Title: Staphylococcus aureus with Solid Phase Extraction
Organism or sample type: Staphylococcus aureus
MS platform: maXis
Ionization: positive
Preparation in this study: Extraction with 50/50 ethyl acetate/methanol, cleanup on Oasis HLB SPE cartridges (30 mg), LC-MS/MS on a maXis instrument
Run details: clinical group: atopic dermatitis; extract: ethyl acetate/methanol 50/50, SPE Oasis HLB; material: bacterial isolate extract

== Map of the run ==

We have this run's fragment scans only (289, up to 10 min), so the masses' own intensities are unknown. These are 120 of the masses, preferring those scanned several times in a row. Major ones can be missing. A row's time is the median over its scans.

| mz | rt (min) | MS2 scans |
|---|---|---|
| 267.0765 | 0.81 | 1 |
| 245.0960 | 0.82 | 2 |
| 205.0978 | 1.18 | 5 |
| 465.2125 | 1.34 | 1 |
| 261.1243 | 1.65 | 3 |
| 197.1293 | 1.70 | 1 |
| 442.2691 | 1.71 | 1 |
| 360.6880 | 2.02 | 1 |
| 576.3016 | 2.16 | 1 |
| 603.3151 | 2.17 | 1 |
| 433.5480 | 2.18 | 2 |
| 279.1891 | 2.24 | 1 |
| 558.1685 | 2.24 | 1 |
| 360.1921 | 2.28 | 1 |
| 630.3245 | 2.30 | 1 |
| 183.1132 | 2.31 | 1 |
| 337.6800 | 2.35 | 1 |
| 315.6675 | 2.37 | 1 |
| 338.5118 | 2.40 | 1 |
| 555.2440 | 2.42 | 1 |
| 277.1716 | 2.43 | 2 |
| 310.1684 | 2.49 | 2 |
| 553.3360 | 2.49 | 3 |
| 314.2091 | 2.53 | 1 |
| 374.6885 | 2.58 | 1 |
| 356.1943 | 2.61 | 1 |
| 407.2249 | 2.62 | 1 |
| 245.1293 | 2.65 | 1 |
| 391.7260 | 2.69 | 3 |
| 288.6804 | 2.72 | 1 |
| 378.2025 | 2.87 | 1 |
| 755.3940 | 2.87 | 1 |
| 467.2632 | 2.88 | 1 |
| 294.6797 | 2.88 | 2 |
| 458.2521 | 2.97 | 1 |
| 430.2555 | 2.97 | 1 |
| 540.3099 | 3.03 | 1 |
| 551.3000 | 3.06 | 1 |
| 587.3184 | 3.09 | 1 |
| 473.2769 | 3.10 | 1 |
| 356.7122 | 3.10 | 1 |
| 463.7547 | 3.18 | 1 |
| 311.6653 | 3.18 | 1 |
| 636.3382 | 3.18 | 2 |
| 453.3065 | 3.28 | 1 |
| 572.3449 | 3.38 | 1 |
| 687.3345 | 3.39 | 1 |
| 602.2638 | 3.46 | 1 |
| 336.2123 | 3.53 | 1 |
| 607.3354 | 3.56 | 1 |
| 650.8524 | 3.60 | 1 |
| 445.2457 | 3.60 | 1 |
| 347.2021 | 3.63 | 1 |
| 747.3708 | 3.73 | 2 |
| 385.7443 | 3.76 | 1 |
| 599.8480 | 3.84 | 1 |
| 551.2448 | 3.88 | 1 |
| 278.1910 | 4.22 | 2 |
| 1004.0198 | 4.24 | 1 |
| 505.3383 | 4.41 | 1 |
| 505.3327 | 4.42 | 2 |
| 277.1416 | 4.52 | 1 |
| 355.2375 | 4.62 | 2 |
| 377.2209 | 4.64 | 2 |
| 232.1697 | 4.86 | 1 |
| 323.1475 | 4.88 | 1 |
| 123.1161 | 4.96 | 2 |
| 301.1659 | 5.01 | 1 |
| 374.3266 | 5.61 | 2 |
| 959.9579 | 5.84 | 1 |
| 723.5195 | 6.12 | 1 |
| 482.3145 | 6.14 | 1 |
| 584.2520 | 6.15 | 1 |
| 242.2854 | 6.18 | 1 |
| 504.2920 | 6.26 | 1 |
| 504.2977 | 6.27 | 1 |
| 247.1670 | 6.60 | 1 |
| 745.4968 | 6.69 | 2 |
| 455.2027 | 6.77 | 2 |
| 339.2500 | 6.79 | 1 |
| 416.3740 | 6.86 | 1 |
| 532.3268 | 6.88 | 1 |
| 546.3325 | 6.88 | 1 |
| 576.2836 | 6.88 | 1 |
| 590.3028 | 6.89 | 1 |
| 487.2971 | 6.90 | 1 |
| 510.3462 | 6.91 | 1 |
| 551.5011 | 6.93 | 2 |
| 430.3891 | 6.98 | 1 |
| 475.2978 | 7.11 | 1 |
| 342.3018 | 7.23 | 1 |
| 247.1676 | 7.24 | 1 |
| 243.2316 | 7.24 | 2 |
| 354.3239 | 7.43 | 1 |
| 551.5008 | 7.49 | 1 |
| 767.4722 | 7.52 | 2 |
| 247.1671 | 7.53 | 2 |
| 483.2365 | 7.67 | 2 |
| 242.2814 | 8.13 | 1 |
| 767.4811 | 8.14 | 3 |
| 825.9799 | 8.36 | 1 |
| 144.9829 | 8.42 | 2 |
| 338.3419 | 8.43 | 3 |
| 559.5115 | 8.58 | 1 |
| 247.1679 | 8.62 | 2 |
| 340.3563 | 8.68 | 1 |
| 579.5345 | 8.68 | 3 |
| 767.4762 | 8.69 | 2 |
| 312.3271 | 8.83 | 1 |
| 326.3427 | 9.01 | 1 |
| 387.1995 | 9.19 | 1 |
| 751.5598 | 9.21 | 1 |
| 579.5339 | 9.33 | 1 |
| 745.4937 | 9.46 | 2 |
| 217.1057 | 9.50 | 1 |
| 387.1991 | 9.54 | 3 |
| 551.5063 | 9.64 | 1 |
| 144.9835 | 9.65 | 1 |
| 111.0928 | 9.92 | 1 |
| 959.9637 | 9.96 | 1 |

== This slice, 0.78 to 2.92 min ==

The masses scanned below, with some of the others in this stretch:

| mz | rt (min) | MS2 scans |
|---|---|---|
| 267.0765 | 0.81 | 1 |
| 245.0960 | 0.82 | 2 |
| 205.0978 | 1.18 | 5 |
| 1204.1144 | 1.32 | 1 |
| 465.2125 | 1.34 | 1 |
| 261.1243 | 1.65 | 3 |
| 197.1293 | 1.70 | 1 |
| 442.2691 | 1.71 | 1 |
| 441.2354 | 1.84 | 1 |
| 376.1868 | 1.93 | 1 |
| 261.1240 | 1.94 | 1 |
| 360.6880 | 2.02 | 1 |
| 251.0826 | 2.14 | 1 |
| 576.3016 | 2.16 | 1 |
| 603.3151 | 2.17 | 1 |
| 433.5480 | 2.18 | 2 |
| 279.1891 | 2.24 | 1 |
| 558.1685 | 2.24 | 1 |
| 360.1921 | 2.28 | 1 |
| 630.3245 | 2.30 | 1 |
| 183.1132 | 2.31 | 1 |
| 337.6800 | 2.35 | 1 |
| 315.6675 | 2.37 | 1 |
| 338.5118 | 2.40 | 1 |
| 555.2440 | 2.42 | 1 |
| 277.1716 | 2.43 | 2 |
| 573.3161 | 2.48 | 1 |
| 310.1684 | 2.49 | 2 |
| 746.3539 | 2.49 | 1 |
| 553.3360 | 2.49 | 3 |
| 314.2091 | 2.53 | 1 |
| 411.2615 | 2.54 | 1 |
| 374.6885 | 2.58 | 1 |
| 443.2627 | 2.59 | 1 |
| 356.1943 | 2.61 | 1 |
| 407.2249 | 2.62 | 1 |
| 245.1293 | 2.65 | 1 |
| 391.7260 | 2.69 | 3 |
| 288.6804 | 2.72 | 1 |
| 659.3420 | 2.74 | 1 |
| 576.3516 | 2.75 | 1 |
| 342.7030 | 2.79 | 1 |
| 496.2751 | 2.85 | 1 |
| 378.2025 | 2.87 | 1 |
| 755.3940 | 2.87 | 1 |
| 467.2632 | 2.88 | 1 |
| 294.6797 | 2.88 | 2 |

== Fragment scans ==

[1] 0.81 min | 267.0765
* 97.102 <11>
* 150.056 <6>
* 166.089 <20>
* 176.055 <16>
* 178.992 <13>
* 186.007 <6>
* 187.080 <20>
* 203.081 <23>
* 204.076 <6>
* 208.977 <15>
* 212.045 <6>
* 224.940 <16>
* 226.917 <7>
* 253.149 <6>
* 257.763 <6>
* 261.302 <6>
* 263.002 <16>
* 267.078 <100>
Ion formula C10H16N2NaO3S+; adduct and structure open. Another ion of the same compound would help confirm this.

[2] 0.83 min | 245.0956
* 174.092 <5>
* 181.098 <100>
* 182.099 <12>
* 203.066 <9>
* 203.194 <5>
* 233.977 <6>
Ion formula C10H17N2O3S+; adduct and structure open. This scan alone may not settle the call.

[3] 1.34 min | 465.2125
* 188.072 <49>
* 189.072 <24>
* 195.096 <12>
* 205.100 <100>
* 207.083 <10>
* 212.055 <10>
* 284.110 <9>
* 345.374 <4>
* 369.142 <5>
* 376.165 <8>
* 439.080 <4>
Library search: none. Ranked ion formulas (unconfirmed): C25H29N4O5+, score 0.10.

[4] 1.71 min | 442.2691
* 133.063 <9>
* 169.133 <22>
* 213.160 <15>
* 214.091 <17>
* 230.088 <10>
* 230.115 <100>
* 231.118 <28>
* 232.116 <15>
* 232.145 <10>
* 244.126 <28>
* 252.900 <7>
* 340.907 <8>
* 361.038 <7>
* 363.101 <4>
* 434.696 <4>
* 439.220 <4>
C20H36N5O6+; most likely C20H35N5O6 as [M+H]+. No structure assigned. This scan alone may not settle the call.
Assigned peaks: 133.063 = C9H9O+; 169.133 = C9H17N2O+; 213.160 = C11H21N2O2+; 214.091 = C7H12N5O3+; 230.088 = C7H12N5O4+; 232.145 = C13H18N3O+

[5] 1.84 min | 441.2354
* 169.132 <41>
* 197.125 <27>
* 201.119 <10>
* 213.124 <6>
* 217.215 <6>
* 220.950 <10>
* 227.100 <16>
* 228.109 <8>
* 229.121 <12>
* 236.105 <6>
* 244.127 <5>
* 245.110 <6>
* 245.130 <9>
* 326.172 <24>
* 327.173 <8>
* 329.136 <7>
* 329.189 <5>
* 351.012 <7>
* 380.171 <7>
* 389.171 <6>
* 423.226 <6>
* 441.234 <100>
C20H33N4O7+; most likely C20H32N4O7 as [M+H]+. No structure assigned. This scan alone may not settle the call.
Assigned peaks: 169.132 = C9H17N2O+; 197.125 = C5H17N4O4+; 217.215 = C13H29O2+; 228.109 = C7H18NO7+; 229.121 = C15H17O2+; 236.105 = C16H14NO+; 244.127 = C10H18N3O4+ (C10H15NO3 lost); 380.171 = C19H26NO7+ (CH7N3 lost); 423.226 = C20H31N4O6+ (H2O lost); 441.234 = C20H33N4O7+ precursor

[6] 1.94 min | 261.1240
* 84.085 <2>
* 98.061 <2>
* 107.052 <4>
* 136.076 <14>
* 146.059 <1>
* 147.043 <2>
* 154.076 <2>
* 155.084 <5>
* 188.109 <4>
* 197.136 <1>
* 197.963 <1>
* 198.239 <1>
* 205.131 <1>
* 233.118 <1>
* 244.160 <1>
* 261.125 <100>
Likely cyclo(tyrosyl-prolyl), O=C1NC(Cc2ccc(O)cc2)C(=O)N2CCCC12 or a close isomer (C14H16N2O3, [M+H]+).
Assigned peaks: 98.061 = C5H8NO+ (C9H9NO2 lost); 136.076 = C8H10NO+ (C6H7NO2 lost); 146.059 = C9H8NO+ (C5H9NO2 lost); 147.043 = C9H7O2+ (C5H10N2O lost); 155.084 = C12H11+ (C2H6N2O3 lost); 205.131 = C12H17N2O+ (C2O2 lost); 261.125 = C14H17N2O3+ precursor

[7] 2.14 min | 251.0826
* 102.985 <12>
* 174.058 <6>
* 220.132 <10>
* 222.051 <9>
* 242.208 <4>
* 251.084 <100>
Best ion formula, uncertain: C10H16N2NaO2S+. Another ion of the same compound would help confirm this.

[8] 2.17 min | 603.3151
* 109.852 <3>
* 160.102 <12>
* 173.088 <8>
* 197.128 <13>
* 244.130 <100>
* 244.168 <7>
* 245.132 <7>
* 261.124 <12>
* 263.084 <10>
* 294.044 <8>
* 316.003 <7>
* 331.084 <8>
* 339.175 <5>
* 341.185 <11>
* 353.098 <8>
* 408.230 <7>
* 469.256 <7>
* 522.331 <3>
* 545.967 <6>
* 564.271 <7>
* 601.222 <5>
[M+H]+ of C29H42N6O8; a weak lead is CC(C)C(N)C(=O)N1CCCC1C(=O)NC(Cc1ccc(O)cc1)C(=O)N1CCCC1C(=O)NC(CCC(N)=O)C(=O)O or something close to it. This scan alone may not settle the call.
Assigned peaks: 197.128 = C10H17N2O2+; 244.168 = C16H22NO+; 294.044 = C10H8N5O6+; 341.185 = C20H25N2O3+

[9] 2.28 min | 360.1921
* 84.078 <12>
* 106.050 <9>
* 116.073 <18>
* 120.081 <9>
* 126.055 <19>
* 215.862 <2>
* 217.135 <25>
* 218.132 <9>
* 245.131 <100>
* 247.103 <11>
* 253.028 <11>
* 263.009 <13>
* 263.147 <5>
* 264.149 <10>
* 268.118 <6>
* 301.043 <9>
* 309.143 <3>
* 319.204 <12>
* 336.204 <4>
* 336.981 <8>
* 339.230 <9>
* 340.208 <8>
Best ion formula, uncertain: C19H26N3O4+. This scan alone may not settle the call.

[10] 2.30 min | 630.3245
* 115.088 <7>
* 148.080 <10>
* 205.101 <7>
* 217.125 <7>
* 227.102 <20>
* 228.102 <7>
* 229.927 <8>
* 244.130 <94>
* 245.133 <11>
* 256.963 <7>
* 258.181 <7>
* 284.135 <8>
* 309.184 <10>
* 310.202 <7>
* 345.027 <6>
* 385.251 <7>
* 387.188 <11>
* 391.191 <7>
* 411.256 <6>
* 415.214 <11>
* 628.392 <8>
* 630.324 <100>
C30H44N7O8+; most likely C30H43N7O8 as [M+H]+. No structure assigned. This scan alone may not settle the call.
Assigned peaks: 258.181 = C12H24N3O3+; 630.324 = C30H44N7O8+ precursor
Chance of each structure for C30H43N7O8 [M+H]+: NCCCCC(NC(=O)C1CCC(=O)N1)C(=O)NC(Cc1ccccc1)C(=O)N1CCCC1C(=O)NC(CCC(N)=O)C(=O)O (in silico), p=0.15; not listed, p=0.85

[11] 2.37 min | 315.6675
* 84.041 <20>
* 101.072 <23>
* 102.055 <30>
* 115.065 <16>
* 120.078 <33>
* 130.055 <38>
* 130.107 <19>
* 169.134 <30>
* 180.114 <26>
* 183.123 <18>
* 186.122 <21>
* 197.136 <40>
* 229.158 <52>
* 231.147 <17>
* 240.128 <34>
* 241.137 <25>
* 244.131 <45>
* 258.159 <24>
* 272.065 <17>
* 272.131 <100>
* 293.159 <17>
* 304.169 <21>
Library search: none. No confident formula. Small ions: 102.055 C4H8NO2+, 101.072 C4H9N2O+.

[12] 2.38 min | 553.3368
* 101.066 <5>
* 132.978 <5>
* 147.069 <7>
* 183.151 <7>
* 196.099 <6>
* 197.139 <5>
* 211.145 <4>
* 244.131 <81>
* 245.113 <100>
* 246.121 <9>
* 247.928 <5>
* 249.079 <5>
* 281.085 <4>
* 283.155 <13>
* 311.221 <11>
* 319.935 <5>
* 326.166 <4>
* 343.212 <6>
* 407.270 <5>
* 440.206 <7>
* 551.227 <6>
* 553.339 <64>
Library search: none. Ranked ion formulas (unconfirmed): C29H50N2O6P+, score 0.13.

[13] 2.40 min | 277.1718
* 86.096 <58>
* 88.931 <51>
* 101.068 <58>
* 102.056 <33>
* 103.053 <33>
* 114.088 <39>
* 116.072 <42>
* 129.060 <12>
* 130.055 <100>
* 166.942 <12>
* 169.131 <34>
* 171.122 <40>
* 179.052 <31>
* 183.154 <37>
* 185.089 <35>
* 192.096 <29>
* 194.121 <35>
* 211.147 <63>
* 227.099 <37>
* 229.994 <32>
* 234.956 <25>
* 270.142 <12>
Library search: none. No confident formula. Small ions: 116.072 C5H10NO2+, 102.056 C4H8NO2+, 86.096 C5H12N+.

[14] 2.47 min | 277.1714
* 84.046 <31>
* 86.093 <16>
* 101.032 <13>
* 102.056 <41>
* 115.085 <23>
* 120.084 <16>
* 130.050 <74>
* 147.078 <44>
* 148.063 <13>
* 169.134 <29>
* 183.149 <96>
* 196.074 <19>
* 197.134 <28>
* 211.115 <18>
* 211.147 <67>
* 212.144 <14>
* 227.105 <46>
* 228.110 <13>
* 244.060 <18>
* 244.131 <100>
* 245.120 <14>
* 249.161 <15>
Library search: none. No confident formula. Small ions: 115.085 C5H11N2O+, 102.056 C4H8NO2+.

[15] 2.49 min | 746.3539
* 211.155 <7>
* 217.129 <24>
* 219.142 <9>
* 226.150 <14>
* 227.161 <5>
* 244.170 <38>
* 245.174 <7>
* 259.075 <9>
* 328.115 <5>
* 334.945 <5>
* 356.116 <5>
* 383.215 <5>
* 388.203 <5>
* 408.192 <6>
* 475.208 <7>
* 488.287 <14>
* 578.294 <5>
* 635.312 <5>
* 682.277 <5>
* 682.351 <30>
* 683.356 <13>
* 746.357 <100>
C35H52N7O9S+; most likely C35H51N7O9S as [M+H]+. No structure assigned. This scan alone may not settle the call.
Assigned peaks: 211.155 = C10H19N4O+; 217.129 = C8H17N4O3+; 226.150 = C6H20N5O4+; 746.357 = C35H52N7O9S+ precursor
Chance of each structure for C35H51N7O9S [M+H]+: CS(=O)CCC(NC(=O)C1CCC(=O)N1)C(=O)N1CCCC1C(=O)NC(Cc1ccccc1)C(=O)N1CCCC1C(=O)NC(CCCCN)C(=O)O (in silico), p=0.18; not listed, p=0.82

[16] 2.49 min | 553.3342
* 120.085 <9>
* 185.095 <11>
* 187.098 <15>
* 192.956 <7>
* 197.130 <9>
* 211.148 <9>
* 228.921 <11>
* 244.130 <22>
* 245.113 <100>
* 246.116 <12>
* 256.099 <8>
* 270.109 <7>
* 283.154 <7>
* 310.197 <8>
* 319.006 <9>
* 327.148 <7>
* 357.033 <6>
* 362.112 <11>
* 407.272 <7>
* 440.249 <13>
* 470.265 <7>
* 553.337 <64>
Best ion formula, uncertain: C26H45N6O7+. This scan alone may not settle the call.
Assigned peaks: 185.095 = C13H13O+; 553.337 = C26H45N6O7+ precursor
Chance of each structure for C26H44N6O7 [M+H]+: CC(C)CC(N)C(=O)N1CCCC1C(=O)NC(C(=O)N1CCCC1C(=O)NC(CCC(N)=O)C(=O)O)C(C)C, p=0.27; not listed, p=0.73

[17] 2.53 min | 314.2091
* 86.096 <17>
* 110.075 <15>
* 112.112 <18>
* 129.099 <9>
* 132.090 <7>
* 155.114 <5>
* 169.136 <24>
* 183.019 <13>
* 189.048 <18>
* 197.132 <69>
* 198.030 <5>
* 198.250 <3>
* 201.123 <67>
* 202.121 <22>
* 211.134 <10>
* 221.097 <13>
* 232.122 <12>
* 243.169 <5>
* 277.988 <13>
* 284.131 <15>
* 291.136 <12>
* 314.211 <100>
Best ion formula, uncertain: C20H28NO2+. The call may need more than this one scan.

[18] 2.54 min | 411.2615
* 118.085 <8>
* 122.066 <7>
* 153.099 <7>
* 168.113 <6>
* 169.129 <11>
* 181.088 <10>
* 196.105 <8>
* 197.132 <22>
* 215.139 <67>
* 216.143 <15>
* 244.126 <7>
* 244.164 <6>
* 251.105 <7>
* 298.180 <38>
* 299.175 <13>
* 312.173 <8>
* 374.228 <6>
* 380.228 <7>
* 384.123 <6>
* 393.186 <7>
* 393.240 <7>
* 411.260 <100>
C20H35N4O5+; most likely C20H34N4O5 as [M+H]+. No structure assigned. This scan alone may not settle the call.
Assigned peaks: 168.113 = C8H14N3O+; 197.132 = C15H17+; 215.139 = C10H19N2O3+ (C10H16N2O2 lost); 244.126 = C10H18N3O4+ (C10H17NO lost); 244.164 = C11H22N3O3+ (C9H13NO2 lost); 298.180 = C19H24NO2+; 299.175 = C18H23N2O2+; 411.260 = C20H35N4O5+ precursor

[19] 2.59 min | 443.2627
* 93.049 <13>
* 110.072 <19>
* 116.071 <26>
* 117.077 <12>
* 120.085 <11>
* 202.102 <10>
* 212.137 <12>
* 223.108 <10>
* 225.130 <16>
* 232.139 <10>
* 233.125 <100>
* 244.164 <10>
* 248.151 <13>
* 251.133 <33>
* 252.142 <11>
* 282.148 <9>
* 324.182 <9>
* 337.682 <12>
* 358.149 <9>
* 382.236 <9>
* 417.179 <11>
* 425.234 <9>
Ion formula C22H36N4NaO4+; adduct and structure open. This scan alone may not settle the call.
Assigned peaks: 116.071 = C5H10NO2+; 225.130 = C8H18N4NaO2+; 232.139 = C11H19N3NaO+; 282.148 = C16H21NNaO2+ (C6H15N3O2 lost)

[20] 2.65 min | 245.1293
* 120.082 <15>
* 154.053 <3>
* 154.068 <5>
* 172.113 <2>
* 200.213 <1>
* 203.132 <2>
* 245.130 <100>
[M+H]+ of C14H16N2O2; a weak lead is cyclo(L-Phe-D-Pro), O=C1NC(Cc2ccccc2)C(=O)N2CCCC12 or something close to it.
Assigned peaks: 120.082 = C8H10N+ (C6H7NO2 lost); 172.113 = C12H14N+ (C2H3NO2 lost); 245.130 = C14H17N2O2+ precursor

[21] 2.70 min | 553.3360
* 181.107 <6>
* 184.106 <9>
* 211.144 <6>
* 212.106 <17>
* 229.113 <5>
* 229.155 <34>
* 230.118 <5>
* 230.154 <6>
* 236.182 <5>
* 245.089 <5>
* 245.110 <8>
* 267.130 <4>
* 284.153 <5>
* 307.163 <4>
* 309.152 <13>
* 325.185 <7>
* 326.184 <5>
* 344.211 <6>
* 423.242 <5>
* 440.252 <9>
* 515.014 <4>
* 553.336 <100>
C26H45N6O7+; most likely C26H44N6O7 as [M+H]+. No structure assigned. This scan alone may not settle the call.
Assigned peaks: 184.106 = C8H14N3O2+; 211.144 = C11H19N2O2+; 212.106 = C14H14NO+; 229.113 = C5H17N4O6+; 229.155 = C11H21N2O3+; 230.118 = C14H16NO2+; 230.154 = C15H20NO+; 284.153 = C8H22N5O6+; 326.184 = C14H24N5O4+; 423.242 = C24H31N4O3+; 553.336 = C26H45N6O7+ precursor

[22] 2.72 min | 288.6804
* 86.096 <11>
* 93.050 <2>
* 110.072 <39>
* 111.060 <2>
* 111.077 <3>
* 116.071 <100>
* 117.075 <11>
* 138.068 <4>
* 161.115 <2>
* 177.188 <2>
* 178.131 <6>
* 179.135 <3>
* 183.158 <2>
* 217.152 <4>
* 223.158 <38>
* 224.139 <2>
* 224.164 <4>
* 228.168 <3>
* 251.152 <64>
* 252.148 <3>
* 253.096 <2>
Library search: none. No confident formula. Small ions: 86.096 C5H12N+.

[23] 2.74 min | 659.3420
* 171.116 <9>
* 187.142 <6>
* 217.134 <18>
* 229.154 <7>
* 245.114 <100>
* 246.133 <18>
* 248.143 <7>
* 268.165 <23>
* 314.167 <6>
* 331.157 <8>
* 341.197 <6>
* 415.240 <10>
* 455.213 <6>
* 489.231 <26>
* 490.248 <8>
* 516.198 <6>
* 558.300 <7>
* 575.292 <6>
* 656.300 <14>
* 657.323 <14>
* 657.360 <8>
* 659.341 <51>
[M+H]+ of C32H46N6O9; a weak lead is CC(NC(=O)C(N)C(C)C)C(=O)N1CCCC1C(=O)NC(Cc1ccccc1)C(=O)N1CCCC1C(=O)NC(CCC(=O)O)C(=O)O or something close to it. Likely class: Carboxylic acids and derivatives. This scan alone may not settle the call.
Assigned peaks: 171.116 = C13H15+; 217.134 = C13H17N2O+; 229.154 = C11H21N2O3+; 248.143 = C18H18N+; 268.165 = C13H22N3O3+; 516.198 = C25H30N3O9+ (C7H17N3 lost); 659.341 = C32H47N6O9+ precursor

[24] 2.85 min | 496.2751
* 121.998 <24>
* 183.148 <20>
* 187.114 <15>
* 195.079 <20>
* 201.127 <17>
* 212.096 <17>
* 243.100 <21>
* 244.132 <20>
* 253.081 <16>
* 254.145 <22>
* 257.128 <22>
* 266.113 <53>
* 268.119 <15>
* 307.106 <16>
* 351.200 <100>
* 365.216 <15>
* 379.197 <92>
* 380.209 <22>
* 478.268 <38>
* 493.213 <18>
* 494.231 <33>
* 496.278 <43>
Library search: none. No confident formula. Mass differences fit H2O to 478.268.

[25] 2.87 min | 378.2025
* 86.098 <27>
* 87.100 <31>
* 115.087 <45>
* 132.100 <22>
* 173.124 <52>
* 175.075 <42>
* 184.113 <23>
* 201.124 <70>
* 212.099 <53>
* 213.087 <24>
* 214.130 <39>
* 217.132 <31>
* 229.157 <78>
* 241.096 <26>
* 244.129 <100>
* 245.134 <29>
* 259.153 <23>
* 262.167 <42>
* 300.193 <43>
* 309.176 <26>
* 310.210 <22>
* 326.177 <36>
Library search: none. No confident formula. Small ions: 115.087 C5H11N2O+, 86.098 C5H12N+.

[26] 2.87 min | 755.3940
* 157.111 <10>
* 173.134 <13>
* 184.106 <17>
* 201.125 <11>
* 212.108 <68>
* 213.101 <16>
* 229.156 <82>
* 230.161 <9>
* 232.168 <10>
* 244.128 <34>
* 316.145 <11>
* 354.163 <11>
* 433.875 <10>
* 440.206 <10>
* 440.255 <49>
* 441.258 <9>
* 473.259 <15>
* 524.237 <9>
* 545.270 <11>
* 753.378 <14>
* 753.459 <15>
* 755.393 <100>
C33H55N8O12+; most likely C33H54N8O12 as [M+H]+. No structure assigned. This scan alone may not settle the call.
Assigned peaks: 213.101 = C13H13N2O+; 232.168 = C15H22NO+; 524.237 = C23H34N5O9+; 755.393 = C33H55N8O12+ precursor

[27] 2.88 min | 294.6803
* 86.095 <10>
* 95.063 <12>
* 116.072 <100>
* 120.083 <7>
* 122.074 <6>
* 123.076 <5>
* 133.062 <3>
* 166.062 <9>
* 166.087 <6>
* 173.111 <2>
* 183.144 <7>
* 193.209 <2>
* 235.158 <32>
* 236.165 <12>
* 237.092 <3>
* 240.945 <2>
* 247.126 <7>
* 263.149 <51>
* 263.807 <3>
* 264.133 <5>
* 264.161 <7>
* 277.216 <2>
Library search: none. No confident formula. Small ions: 86.095 C5H12N+.

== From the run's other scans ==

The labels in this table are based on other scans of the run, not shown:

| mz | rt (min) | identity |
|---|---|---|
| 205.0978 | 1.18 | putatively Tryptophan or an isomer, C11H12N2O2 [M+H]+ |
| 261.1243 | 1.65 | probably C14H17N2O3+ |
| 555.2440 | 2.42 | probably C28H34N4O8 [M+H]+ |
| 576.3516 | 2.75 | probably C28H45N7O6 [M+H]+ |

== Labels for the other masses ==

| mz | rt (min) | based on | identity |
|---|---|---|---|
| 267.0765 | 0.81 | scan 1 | probably C10H16N2NaO3S+ |
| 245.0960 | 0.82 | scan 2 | probably C10H17N2O3S+ |
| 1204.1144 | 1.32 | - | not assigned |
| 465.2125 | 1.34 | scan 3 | not assigned |
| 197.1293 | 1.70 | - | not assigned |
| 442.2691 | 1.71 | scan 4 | probably C20H35N5O6 [M+H]+ |
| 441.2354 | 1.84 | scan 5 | probably C20H32N4O7 [M+H]+ |
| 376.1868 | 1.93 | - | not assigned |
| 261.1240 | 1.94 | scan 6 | likely cyclo(tyrosyl-prolyl) or an isomer, C14H16N2O3 [M+H]+ |
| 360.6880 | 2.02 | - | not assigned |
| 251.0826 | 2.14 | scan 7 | tentatively C10H16N2NaO2S+ |
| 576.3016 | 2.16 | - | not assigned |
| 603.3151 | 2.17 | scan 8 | tentatively CC(C)C(N)C(=O)N1CCCC1C(=O)NC(Cc1ccc(O)cc1)C(=O)N1CCCC1C(=O)NC(CCC(N)=O)C(=O)O or an isomer, C29H42N6O8 [M+H]+ |
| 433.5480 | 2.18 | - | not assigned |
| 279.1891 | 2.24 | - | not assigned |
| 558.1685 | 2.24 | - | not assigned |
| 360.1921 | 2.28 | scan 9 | tentatively C19H26N3O4+ |
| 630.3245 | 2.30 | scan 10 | probably C30H43N7O8 [M+H]+ |
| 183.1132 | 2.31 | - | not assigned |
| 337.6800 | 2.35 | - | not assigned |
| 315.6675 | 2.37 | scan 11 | not assigned |
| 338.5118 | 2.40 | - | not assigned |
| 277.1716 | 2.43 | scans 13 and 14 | not assigned |
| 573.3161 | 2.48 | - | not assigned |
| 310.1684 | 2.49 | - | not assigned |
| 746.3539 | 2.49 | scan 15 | probably C35H51N7O9S [M+H]+ |
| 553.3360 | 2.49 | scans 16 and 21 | probably C26H44N6O7 [M+H]+ |
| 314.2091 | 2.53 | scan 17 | tentatively C20H28NO2+ |
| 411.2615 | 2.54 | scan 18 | probably C20H34N4O5 [M+H]+ |
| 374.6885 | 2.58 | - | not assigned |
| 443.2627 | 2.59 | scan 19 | probably C22H36N4NaO4+ |
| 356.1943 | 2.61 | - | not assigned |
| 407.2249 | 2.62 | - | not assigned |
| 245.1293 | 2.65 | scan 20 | tentatively cyclo(L-Phe-D-Pro) or an isomer, C14H16N2O2 [M+H]+ |
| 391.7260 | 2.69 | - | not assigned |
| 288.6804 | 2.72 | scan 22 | not assigned |
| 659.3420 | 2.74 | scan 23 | tentatively CC(NC(=O)C(N)C(C)C)C(=O)N1CCCC1C(=O)NC(Cc1ccccc1)C(=O)N1CCCC1C(=O)NC(CCC(=O)O)C(=O)O or an isomer, C32H46N6O9 [M+H]+ |
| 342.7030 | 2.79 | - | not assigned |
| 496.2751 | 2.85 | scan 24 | not assigned |
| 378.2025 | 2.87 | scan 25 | not assigned |
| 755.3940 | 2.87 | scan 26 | probably C33H54N8O12 [M+H]+ |
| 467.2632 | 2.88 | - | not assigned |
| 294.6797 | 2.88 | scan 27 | not assigned |